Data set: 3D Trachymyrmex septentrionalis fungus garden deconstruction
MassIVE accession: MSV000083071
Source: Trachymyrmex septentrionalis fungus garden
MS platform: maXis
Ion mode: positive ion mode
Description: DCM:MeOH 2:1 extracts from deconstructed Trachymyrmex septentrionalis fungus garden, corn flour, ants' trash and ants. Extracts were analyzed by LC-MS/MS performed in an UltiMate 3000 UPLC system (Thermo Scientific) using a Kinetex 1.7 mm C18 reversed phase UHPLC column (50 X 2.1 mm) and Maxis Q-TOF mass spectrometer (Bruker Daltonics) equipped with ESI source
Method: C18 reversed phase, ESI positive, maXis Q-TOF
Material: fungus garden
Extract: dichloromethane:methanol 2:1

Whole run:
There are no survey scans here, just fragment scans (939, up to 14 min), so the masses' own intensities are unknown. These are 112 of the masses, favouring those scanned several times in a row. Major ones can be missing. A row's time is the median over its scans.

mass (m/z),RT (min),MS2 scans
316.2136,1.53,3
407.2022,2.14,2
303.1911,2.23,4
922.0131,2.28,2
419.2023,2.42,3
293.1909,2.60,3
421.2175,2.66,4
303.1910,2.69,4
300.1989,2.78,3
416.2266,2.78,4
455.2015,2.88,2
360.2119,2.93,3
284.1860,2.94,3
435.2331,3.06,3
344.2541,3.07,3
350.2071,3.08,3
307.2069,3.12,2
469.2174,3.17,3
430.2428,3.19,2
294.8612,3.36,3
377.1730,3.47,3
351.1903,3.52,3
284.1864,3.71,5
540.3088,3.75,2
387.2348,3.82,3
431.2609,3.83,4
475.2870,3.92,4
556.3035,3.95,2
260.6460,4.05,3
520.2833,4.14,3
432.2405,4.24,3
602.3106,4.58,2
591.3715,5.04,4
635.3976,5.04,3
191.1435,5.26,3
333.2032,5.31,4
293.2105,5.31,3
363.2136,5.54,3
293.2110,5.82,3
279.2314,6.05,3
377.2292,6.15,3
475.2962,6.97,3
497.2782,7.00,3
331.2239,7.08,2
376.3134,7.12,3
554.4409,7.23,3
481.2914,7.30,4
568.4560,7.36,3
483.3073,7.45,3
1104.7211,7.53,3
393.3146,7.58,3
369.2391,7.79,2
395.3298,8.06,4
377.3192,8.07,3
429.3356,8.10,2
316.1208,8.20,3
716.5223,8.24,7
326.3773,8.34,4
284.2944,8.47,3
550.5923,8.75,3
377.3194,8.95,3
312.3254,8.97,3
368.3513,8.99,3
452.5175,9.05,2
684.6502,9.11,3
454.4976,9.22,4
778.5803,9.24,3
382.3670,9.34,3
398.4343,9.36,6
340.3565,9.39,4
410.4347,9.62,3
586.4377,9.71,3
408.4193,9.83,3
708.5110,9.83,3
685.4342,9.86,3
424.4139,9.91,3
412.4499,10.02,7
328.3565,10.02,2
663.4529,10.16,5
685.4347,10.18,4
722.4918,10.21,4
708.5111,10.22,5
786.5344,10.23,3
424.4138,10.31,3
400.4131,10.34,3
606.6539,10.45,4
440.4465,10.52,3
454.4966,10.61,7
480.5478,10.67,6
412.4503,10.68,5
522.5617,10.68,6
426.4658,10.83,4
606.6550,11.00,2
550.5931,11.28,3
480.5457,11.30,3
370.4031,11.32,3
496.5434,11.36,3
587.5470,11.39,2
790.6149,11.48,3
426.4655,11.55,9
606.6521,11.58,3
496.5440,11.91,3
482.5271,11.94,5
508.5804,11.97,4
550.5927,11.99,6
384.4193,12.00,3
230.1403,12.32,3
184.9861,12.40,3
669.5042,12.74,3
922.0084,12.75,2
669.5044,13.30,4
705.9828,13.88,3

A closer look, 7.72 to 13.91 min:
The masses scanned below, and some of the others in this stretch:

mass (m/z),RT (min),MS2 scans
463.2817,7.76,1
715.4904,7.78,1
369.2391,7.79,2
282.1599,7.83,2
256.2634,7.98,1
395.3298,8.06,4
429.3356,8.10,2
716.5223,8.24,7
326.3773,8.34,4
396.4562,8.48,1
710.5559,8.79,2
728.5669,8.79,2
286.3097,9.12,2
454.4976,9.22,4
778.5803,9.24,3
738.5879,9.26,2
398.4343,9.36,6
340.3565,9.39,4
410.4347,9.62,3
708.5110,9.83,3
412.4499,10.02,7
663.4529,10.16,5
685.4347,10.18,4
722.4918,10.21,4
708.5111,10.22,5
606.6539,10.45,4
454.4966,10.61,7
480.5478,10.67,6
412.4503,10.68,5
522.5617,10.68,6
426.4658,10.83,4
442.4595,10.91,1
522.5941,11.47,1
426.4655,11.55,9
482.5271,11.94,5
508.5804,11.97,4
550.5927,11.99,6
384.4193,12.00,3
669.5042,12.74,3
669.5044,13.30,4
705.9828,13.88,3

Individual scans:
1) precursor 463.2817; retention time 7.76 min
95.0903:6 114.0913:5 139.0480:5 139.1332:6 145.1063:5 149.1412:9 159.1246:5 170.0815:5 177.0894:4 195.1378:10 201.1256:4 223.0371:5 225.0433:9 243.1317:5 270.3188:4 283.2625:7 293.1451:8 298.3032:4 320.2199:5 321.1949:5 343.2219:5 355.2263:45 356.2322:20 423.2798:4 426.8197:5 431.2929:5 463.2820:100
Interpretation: Tentative composition C28H40NaO4+. A better scan would help confirm this.

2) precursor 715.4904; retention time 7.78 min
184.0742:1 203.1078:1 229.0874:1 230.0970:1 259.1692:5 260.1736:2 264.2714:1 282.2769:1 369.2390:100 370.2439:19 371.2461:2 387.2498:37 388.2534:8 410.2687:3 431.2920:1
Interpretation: Tentative composition C44H68NaO6+. (p = 0.68).
Fragment ions: 369.2390 = C22H34NaO3+; 387.2498 = C22H36NaO4+

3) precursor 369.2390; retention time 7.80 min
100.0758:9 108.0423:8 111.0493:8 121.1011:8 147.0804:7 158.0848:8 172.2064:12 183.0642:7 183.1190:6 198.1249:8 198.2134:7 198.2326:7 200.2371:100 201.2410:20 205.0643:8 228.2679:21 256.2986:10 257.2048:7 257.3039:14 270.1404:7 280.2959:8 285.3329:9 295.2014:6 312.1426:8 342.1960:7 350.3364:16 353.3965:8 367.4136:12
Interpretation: The ion is C22H34NaO3+. This ion alone may not settle the call.

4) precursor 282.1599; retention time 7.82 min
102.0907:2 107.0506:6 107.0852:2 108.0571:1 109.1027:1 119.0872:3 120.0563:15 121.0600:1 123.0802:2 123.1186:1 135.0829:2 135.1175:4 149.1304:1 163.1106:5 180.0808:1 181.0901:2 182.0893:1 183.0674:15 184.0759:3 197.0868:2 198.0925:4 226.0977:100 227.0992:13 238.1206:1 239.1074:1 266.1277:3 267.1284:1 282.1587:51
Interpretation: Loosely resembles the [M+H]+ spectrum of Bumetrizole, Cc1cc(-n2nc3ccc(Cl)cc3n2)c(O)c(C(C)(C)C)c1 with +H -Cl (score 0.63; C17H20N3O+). Ranked ion formulas (unconfirmed): C17H20N3O+, score 0.85. Top candidate: [M+H]+ of C17H19N3O. If C17H20N3O+: fragment formulas: 226.0977 C13H12N3O+, 198.0925 C13H12NO+, 120.0563 C6H6N3+, 107.0506 C7H7O+. Losses from the precursor: C4H8 to 226.0977.

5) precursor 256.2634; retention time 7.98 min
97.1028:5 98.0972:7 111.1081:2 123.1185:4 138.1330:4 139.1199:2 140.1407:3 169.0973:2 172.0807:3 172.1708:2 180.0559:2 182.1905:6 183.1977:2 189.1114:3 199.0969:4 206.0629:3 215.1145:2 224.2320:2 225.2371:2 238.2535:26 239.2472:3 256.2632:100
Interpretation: The ion is C16H34NO+. (p = 0.95).
Fragment ions: 98.0972 = C6H12N+; 172.1708 = C10H22NO+ loss of C6H12; 182.1905 = C12H24N+ loss of C4H10O; 238.2535 = C16H32N+ loss of H2O; 256.2632 = precursor

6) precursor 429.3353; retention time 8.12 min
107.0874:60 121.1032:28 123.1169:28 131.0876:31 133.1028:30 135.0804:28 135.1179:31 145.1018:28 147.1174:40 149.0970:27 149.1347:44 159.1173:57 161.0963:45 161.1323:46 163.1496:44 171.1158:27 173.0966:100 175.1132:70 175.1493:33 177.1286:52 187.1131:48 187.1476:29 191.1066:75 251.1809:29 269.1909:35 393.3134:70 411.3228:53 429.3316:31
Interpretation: Ion C28H45O3+, likely [M+H]+ of C28H44O3; structure open. (p = 0.76). Class: Steroids and steroid derivatives.
Fragment ions: 123.1169 = C9H15+; 135.0804 = C9H11O+; 135.1179 = C10H15+; 145.1018 = C11H13+; 147.1174 = C11H15+; 149.0970 = C10H13O+; 159.1173 = C12H15+; 161.0963 = C11H13O+; 161.1323 = C12H17+; 163.1496 = C12H19+; 173.0966 = C12H13O+; 175.1132 = C12H15O+; 175.1493 = C13H19+; 177.1286 = C12H17O+; 187.1131 = C13H15O+; 187.1476 = C14H19+; 191.1066 = C12H15O2+; 269.1909 = C19H25O+
Possible structures for C28H44O3 [M+H]+ (probability): Ergosterol peroxide, CC(C)C(C)C=CC(C)C1CCC2C1(C)CCC1C23C=CC2(CC(O)CCC12C)OO3, p=0.30; CC(C)CC=CC(C)C1CCC2C1(C)CCC1C23C=CC2(CC(C)(O)CCC12C)OO3, p=0.09; CC(C)C(C)C=CC(C)C1CCC2(C)C1CCC1C3(C)CCC(O)CC34C=CC12OO4, p=0.04; none of these, p=0.57

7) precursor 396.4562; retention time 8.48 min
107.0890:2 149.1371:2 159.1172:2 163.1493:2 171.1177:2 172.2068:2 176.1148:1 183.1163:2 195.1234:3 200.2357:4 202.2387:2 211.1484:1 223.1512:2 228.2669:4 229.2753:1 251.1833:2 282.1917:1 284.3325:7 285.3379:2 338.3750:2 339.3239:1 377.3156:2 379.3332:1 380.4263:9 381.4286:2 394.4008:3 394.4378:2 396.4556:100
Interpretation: Tentative composition C27H58N+.

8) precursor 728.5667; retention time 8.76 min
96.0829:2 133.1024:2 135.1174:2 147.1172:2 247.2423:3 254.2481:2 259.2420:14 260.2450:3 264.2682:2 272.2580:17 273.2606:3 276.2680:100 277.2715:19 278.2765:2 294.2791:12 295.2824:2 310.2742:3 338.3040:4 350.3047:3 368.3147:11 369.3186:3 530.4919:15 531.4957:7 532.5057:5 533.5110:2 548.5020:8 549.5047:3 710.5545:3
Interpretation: Lipid HexCer 35:2;O3 (C41H77NO9, [M+H]+); chains and positions are not fixed. (p = 0.96).
Fragment ions: 259.2420 = C19H31+; 272.2580 = C16H34NO2+; 276.2680 = C19H34N+; 294.2791 = C19H36NO+; 368.3147 = C22H42NO3+; 548.5020 = C35H66NO3+

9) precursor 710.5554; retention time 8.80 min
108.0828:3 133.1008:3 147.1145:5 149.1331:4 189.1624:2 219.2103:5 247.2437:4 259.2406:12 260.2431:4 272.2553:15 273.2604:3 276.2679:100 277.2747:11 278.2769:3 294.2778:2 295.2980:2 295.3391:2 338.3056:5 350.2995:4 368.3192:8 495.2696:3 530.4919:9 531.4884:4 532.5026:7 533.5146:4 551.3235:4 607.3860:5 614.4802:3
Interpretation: Comes out with scan 8, and together they fit one molecule, C41H77NO9, as [M+H]+ there and [M+H-H2O]+ here. So this ion is probably C41H76NO8+.
Fragment ions: 219.2103 = C16H27+; 247.2437 = C18H31+; 276.2679 = C19H34N+; 338.3056 = C21H40NO2+; 368.3192 = C22H42NO3+

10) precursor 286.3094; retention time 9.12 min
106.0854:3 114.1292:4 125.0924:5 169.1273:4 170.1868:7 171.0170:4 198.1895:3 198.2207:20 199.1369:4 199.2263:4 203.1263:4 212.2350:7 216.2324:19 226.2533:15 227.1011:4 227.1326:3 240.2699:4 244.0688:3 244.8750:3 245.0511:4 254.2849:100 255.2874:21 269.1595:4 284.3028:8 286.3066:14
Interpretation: The ion is C18H40NO+. (p = 0.98).
Fragment ions: 114.1292 = C7H16N+; 216.2324 = C13H30NO+ loss of C5H10; 226.2533 = C15H32N+ loss of C3H8O; 254.2849 = C17H36N+ loss of CH4O

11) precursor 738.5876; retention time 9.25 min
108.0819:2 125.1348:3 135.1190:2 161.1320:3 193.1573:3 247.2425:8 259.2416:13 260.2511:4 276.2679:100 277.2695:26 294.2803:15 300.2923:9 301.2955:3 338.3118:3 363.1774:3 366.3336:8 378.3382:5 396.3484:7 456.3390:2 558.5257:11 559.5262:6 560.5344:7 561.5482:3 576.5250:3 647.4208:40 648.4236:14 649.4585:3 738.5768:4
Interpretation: The ion is C43H80NO8+. (p = 0.98). Class: Sphingolipids.
Fragment ions: 247.2425 = C18H31+; 259.2416 = C19H31+; 276.2679 = C19H34N+; 294.2803 = C19H36NO+; 300.2923 = C18H38NO2+; 378.3382 = C24H44NO2+; 396.3484 = C24H46NO3+; 558.5257 = C37H68NO2+; 559.5262 = C41H67+

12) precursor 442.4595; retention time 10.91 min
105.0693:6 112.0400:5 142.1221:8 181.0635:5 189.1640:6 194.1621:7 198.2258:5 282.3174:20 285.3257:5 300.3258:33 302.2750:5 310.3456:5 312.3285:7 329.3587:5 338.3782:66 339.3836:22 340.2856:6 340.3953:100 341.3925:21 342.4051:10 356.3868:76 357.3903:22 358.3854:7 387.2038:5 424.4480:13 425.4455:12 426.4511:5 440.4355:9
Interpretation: Unknown.

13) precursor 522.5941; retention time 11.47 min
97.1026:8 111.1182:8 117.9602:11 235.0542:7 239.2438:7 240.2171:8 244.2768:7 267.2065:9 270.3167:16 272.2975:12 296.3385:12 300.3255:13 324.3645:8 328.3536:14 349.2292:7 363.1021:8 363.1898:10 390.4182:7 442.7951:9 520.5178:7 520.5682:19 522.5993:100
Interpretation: Tentative composition C36H76N+. A better scan would help confirm this.

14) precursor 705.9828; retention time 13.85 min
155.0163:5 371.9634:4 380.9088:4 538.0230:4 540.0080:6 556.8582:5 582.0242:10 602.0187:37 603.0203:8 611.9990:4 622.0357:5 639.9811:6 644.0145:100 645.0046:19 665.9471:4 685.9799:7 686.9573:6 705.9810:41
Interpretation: Formula only (level 4): C19H22FNO20S2, [M+K]+.
Fragment ions: 155.0163 = C7H7O2S+; 622.0357 = C18H21FNO20S+ loss of CHKS; 644.0145 = C19H22FKO19S+•; 645.0046 = C18H21FKNO19S+•; 685.9799 = C19H21KNO20S2+ loss of HF; 705.9810 = precursor

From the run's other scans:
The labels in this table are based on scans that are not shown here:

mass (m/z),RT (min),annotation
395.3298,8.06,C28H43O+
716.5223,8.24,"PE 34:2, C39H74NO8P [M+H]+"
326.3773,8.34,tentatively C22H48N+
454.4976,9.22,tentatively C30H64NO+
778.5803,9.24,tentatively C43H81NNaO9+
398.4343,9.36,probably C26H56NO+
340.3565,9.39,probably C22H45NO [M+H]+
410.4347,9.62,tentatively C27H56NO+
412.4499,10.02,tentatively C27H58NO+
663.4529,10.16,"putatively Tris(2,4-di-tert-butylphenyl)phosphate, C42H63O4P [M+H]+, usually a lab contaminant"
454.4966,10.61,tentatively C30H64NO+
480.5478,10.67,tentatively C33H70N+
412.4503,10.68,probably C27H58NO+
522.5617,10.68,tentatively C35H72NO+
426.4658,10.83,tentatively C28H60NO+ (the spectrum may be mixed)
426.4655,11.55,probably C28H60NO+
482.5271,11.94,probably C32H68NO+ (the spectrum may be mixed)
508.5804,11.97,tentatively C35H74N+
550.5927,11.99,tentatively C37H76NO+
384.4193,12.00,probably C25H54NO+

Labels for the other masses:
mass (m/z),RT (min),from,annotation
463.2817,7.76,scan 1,tentatively C28H40NaO4+
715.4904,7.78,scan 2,tentatively C44H68NaO6+
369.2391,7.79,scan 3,probably C22H34NaO3+
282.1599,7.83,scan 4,no label
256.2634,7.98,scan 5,C16H34NO+
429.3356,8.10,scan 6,probably C28H44O3 [M+H]+
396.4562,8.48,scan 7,tentatively C27H58N+
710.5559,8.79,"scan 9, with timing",probably [M+H-H2O]+ of the molecule that gives 728.5669 (HexCer 35:2;O3)
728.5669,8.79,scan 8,"HexCer 35:2;O3, C41H77NO9 [M+H]+"
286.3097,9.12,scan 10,C18H40NO+
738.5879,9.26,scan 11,C43H80NO8+
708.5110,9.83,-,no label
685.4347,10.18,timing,"probably [M+Na]+ of the molecule that gives 663.4529 (putatively Tris(2,4-di-tert-butylphenyl)phosphate), usually a lab contaminant"
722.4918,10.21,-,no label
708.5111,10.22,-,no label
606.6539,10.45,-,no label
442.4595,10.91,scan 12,no label
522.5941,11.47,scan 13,tentatively C36H76N+
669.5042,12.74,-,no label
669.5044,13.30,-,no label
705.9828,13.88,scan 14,probably C19H22FNO20S2 [M+K]+

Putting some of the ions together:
- At 8.79 min, 2 masses probably come from one molecule, HexCer 35:2;O3 (C41H77NO9): 728.5669 [M+H]+ and 710.5559 [M+H-H2O]+.
- At 10.16 min, 2 masses probably come from one molecule, putatively Tris(2,4-di-tert-butylphenyl)phosphate (C42H63O4P), usually a lab contaminant: 663.4529 [M+H]+ and 685.4347 [M+Na]+.